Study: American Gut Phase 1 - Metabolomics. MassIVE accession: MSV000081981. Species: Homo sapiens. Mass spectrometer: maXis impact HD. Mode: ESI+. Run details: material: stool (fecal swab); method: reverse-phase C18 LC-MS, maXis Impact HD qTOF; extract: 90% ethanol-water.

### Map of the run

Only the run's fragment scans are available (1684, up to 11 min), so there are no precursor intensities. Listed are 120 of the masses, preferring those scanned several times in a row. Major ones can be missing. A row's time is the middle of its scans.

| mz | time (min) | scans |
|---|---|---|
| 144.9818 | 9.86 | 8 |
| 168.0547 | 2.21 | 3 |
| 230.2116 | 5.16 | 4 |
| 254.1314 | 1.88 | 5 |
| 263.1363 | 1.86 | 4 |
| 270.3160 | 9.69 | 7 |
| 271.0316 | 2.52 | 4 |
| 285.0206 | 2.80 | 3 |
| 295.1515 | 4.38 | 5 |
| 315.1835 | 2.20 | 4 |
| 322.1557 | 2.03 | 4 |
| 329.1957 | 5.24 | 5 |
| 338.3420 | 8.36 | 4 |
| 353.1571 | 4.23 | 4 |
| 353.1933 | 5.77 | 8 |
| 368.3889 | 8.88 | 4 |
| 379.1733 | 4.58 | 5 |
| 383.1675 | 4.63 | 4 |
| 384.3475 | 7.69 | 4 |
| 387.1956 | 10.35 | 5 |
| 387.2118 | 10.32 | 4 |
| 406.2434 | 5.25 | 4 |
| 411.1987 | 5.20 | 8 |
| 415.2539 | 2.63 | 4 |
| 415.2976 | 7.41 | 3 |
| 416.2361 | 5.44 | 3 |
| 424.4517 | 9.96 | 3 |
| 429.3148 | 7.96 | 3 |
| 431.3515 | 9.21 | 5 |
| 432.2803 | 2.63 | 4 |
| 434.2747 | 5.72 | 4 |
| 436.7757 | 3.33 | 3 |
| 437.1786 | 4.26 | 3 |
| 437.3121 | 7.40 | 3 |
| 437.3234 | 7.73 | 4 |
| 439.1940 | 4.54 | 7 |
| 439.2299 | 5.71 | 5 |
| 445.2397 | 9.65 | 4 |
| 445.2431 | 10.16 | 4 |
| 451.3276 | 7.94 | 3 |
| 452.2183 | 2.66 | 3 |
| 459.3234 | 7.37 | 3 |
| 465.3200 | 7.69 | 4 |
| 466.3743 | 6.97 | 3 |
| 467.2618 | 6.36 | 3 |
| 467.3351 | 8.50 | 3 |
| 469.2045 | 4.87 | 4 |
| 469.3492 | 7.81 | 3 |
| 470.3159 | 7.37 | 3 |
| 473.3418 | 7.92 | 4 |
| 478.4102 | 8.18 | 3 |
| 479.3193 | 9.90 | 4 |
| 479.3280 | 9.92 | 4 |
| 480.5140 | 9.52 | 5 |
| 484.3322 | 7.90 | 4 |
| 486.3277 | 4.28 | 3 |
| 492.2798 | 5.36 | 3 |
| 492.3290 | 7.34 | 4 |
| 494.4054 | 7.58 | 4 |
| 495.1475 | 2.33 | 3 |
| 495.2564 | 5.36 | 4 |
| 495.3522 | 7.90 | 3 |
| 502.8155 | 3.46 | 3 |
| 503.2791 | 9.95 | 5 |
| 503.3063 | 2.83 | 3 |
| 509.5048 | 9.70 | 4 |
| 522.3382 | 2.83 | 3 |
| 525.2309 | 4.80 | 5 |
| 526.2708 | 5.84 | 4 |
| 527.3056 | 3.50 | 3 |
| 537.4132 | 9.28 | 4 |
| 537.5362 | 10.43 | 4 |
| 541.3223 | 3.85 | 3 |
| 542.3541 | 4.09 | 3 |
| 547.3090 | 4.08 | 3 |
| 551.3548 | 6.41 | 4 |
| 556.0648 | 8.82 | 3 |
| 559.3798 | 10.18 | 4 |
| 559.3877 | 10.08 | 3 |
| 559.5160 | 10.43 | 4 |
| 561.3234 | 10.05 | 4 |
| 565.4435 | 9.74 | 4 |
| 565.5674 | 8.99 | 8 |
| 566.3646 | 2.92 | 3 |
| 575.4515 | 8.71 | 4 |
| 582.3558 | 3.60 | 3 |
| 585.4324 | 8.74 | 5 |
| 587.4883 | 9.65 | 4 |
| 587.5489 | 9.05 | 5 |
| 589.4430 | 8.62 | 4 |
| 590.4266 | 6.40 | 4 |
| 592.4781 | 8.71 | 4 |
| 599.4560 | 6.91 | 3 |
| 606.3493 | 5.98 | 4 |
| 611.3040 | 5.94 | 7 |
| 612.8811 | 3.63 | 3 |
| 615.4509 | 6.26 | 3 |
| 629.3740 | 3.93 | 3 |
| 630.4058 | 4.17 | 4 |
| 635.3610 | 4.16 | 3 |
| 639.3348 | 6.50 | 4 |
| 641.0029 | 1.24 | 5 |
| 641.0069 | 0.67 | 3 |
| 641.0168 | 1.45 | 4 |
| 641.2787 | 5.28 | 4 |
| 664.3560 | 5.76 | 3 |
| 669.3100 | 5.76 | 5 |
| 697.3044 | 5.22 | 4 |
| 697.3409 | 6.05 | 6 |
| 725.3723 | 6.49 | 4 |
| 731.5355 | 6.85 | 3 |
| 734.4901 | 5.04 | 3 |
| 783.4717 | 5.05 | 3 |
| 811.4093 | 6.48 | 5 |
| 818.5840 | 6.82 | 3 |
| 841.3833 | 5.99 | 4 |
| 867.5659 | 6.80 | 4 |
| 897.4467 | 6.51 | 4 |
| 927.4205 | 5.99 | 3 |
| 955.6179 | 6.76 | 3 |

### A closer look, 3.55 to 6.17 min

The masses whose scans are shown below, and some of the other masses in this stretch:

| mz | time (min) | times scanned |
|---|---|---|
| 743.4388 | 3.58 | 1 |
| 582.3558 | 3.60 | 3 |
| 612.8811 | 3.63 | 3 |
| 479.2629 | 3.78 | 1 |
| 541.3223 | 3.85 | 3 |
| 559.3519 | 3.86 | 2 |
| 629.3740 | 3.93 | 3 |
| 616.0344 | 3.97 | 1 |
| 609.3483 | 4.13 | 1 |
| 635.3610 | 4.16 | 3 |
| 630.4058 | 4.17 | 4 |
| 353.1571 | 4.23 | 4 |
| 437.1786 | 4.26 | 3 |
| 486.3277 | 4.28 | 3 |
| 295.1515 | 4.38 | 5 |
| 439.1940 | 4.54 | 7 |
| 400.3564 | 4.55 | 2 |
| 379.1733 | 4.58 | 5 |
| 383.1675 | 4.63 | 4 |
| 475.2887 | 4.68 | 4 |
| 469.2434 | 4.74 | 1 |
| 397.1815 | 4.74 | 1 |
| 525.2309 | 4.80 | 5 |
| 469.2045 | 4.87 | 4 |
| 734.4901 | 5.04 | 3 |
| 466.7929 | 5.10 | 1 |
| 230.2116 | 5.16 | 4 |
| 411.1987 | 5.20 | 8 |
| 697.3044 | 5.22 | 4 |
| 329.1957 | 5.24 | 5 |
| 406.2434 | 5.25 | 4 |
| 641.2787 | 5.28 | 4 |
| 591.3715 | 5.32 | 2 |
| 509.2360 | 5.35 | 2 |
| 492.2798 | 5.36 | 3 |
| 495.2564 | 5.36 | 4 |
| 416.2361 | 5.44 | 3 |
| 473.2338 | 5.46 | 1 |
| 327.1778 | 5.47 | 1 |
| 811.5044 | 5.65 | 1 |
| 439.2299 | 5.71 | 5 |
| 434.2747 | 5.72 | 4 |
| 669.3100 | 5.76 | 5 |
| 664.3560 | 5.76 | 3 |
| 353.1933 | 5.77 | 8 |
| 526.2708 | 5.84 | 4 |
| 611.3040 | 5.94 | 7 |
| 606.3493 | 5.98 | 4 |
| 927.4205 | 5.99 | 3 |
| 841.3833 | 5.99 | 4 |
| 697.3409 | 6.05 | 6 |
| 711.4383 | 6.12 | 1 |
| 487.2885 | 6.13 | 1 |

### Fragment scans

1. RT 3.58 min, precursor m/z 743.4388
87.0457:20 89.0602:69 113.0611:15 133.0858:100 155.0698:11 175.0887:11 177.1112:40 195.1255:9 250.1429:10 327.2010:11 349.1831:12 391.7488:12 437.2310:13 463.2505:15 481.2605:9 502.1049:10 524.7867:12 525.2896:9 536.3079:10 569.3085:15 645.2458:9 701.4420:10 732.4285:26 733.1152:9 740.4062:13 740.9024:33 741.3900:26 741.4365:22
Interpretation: Fragments with one fitting formula: 89.0602 C4H9O2+. Commonly read as 89.0602 (polyethylene glycol unit), though other structures fit.

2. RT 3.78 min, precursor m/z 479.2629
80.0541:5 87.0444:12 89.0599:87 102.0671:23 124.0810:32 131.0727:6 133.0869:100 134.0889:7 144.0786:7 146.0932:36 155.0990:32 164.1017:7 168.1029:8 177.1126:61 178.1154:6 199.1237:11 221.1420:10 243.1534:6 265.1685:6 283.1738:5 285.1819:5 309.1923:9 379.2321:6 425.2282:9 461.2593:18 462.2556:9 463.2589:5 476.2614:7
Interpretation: Ion C26H39O8+, likely [M+H]+ of C26H38O8; structure open. This scan alone may not settle the call. Confidence 0.83.
Annotated peaks: 379.2321 C18H35O8+; 283.1738 C12H27O7+; 89.0599 C4H9O2+; 87.0444 C4H7O2+

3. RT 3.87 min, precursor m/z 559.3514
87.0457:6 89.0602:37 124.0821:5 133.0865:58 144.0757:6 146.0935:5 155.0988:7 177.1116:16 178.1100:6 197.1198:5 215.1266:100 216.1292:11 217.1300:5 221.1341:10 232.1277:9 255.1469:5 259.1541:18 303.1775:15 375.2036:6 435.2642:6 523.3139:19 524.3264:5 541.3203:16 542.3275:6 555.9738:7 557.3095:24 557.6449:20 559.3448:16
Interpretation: Fragments with one fitting formula: 144.0757 C5H10N3O2+, 89.0602 C4H9O2+. Commonly read as 89.0602 (polyethylene glycol unit), though other structures fit.

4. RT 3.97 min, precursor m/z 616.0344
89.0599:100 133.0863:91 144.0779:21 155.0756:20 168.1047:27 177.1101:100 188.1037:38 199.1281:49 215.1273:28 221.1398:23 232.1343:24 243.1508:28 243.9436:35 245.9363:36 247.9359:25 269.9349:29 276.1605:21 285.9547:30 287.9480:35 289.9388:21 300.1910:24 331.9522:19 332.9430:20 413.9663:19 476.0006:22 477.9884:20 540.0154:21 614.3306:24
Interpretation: Fragments with one fitting formula: 89.0599 C4H9O2+. Commonly read as 89.0599 (polyethylene glycol unit), though other structures fit.

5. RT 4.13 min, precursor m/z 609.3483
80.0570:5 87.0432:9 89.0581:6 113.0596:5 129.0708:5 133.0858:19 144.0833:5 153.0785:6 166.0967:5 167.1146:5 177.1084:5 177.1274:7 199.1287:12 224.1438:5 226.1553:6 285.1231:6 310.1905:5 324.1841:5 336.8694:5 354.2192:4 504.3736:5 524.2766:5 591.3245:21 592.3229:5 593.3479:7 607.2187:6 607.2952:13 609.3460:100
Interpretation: Precursor loses NH3 to 592.3229. Fragments with one fitting formula: 166.0967 C8H12N3O+, 87.0432 C4H7O2+.

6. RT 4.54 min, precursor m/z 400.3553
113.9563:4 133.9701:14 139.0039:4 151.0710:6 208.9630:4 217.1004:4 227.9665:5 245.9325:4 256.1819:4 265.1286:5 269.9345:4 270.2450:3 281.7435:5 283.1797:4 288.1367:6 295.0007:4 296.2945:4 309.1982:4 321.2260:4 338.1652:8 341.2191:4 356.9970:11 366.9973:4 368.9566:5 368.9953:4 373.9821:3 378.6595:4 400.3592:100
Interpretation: Ion formula probably C27H46NO+. This scan alone may not settle the call.

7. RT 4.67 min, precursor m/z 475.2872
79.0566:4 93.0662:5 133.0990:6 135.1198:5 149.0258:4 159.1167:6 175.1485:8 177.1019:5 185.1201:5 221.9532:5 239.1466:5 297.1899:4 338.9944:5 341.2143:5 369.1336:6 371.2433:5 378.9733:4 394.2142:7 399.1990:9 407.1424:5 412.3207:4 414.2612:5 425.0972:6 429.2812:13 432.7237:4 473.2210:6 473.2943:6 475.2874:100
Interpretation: Precursor loses CH2O2 to 429.2812. Fragments with one fitting formula: 159.1167 C12H15+.

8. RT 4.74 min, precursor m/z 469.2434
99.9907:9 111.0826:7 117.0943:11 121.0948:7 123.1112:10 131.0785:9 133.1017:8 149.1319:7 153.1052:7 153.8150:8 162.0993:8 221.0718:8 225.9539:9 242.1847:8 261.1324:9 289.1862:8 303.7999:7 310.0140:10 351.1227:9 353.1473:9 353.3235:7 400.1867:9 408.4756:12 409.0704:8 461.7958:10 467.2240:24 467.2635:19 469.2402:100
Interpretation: Fragments with one fitting formula: 149.1319 C11H17+.

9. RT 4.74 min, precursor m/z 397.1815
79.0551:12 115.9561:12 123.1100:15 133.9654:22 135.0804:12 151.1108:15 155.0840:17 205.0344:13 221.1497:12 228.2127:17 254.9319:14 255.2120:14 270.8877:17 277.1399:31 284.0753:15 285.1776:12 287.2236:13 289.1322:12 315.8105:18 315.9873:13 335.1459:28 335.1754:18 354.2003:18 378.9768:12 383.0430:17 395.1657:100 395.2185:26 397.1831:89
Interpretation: Precursor loses C6H8O6 to 221.1497. Fragments with one fitting formula: 135.0804 C9H11O+, 79.0551 C6H7+.

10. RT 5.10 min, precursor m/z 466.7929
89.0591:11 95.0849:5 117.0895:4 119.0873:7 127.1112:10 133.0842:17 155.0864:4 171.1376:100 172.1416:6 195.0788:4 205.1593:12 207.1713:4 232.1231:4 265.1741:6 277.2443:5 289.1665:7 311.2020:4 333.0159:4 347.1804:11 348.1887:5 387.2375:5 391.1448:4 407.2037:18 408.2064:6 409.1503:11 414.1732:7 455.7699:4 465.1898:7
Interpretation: Fragments with one fitting formula: 95.0849 C7H11+, 89.0591 C4H9O2+.

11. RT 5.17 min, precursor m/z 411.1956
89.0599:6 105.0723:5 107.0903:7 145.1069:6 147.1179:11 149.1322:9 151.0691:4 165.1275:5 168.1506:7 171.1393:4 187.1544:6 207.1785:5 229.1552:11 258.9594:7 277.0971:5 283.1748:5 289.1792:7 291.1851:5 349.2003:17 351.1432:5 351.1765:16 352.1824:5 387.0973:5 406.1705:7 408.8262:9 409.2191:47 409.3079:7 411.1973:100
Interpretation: Fragments with one fitting formula: 165.1275 C11H17O+, 149.1322 C11H17+, 89.0599 C4H9O2+.

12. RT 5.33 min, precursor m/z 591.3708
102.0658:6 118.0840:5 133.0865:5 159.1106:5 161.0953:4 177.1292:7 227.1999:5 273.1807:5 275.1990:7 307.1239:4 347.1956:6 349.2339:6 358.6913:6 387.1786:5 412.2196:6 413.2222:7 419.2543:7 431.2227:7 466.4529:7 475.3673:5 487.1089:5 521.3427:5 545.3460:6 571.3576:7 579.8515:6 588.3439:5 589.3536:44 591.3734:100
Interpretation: Fragments with one fitting formula: 102.0658 C3H8N3O+.

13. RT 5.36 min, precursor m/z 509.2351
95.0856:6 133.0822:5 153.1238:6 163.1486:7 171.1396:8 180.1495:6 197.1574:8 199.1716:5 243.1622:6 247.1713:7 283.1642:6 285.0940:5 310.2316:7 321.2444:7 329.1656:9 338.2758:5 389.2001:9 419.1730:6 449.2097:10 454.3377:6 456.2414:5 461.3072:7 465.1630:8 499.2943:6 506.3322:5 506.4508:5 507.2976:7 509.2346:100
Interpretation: Ion formula probably C24H38NaO10+. This scan alone may not settle the call.

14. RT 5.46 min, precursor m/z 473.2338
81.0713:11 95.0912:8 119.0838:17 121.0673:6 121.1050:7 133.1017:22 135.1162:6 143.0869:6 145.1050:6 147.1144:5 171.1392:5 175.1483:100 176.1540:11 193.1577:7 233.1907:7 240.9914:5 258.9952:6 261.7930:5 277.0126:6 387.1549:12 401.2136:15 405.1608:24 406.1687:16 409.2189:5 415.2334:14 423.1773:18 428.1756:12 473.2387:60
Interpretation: Precursor loses C2H7N to 428.1756. Fragments with one fitting formula: 135.1162 C10H15+.

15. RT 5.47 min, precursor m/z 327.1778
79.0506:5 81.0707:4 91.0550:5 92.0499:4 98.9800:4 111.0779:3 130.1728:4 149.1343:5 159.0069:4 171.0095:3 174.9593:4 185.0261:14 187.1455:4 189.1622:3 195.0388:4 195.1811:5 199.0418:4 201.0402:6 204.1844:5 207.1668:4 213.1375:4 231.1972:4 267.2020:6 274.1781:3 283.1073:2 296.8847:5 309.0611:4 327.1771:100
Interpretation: Fragments with one fitting formula: 92.0499 C6H6N+, 91.0550 C7H7+, 81.0707 C6H9+. Commonly read as 91.0550 (benzyl or tropylium), though other structures fit.

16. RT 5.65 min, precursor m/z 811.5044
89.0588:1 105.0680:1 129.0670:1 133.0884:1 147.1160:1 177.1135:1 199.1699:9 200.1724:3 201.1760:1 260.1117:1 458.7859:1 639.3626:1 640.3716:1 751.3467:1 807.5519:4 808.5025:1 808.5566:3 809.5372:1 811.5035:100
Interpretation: [M+Na]+ of C38H76O16; best candidate, uncertain: CCCCCCCCCC(=O)OCCOCCOCCOCCOCCOCCOCCOCCOCCOCCOCCOCCOCCOCCO.

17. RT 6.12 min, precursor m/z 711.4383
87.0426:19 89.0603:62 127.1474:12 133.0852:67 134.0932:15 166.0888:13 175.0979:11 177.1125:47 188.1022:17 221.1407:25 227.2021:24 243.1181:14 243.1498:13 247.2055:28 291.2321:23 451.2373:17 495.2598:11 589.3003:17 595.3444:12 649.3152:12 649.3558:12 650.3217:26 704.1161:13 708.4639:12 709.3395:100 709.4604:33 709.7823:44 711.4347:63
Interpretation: Fragments with one fitting formula: 127.1474 C9H19+, 89.0603 C4H9O2+. Commonly read as 89.0603 (polyethylene glycol unit), though other structures fit.

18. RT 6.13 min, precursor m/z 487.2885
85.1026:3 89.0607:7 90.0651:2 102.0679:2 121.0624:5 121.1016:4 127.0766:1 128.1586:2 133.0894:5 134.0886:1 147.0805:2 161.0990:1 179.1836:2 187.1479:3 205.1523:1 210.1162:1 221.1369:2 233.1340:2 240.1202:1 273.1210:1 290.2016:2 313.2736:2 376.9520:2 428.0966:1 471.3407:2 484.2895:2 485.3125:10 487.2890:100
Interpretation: Fragments with one fitting formula: 121.1016 C9H13+.

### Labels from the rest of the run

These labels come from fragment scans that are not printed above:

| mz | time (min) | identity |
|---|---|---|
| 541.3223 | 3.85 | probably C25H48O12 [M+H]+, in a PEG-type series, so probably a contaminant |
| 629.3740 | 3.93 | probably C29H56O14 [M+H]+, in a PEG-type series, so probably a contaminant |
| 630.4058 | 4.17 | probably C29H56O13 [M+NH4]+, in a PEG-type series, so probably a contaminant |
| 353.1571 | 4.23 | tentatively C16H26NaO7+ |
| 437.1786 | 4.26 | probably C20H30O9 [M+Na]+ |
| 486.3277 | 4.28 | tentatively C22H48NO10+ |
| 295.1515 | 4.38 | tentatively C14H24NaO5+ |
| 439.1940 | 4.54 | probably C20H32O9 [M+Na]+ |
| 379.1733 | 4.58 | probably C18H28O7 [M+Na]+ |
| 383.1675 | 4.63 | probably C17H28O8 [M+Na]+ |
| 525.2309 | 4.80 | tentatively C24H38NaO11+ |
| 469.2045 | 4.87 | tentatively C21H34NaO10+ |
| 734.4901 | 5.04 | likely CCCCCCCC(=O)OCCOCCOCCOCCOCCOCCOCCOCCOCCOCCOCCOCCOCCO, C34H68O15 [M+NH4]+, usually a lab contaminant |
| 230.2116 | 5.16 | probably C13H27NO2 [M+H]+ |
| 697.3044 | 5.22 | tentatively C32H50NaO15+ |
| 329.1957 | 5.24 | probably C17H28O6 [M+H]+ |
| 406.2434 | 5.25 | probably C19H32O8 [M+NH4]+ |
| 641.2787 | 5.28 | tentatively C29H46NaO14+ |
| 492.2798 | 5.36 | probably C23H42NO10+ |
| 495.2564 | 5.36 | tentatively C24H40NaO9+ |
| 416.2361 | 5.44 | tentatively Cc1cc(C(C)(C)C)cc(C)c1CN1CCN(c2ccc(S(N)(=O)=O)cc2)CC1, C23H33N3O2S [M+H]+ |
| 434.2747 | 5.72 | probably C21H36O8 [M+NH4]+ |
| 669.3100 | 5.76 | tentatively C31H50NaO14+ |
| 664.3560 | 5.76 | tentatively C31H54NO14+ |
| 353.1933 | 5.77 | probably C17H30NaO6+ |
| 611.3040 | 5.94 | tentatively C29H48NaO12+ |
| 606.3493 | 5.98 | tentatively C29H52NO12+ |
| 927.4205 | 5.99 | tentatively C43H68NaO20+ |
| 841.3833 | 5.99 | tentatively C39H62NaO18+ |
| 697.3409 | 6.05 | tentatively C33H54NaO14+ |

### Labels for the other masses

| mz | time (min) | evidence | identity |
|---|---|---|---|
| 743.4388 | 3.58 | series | likely a PEG-type polymer or detergent, in a series 44.026 Da apart in neutral mass |
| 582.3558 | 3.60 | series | likely a PEG-type polymer or detergent, in a series 44.026 Da apart in neutral mass |
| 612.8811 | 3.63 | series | likely a PEG-type polymer or detergent, in a series 44.026 Da apart in neutral mass |
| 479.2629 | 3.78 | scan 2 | probably C26H38O8 [M+H]+ |
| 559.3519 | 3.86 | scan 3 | not assigned |
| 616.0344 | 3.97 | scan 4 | not assigned |
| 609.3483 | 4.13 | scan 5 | not assigned |
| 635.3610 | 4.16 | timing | probably [M+Na]+ of the molecule that gives 630.4058 (C29H56O13), in a PEG-type series, so probably a contaminant |
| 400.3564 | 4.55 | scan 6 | tentatively C27H46NO+ |
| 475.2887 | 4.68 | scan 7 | not assigned |
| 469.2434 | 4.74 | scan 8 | not assigned |
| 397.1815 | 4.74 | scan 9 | not assigned |
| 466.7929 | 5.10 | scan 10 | not assigned |
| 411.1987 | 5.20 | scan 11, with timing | probably [M+Na]+ of the molecule that gives 406.2434 (C19H32O8) |
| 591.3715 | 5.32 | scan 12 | not assigned |
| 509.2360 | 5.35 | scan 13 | tentatively C24H38NaO10+ |
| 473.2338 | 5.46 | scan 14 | not assigned |
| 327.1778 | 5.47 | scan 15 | not assigned |
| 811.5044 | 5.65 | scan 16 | tentatively CCCCCCCCCC(=O)OCCOCCOCCOCCOCCOCCOCCOCCOCCOCCOCCOCCOCCOCCO, C38H76O16 [M+Na]+, usually a lab contaminant |
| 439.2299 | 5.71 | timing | probably [M+Na]+ of the molecule that gives 434.2747 (C21H36O8) |
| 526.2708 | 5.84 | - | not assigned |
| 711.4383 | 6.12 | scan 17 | not assigned |
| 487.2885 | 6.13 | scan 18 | not assigned |

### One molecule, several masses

- At 4.17 min, 2 masses probably come from one molecule, C29H56O13, in a PEG-type series, so probably a contaminant: 630.4058 [M+NH4]+ and 635.3610 [M+Na]+.
- At 5.25 min, 2 masses probably come from one molecule, C19H32O8: 406.2434 [M+NH4]+ and 411.1987 [M+Na]+.
- At 5.72 min, 2 masses probably come from one molecule, C21H36O8: 434.2747 [M+NH4]+ and 439.2299 [M+Na]+.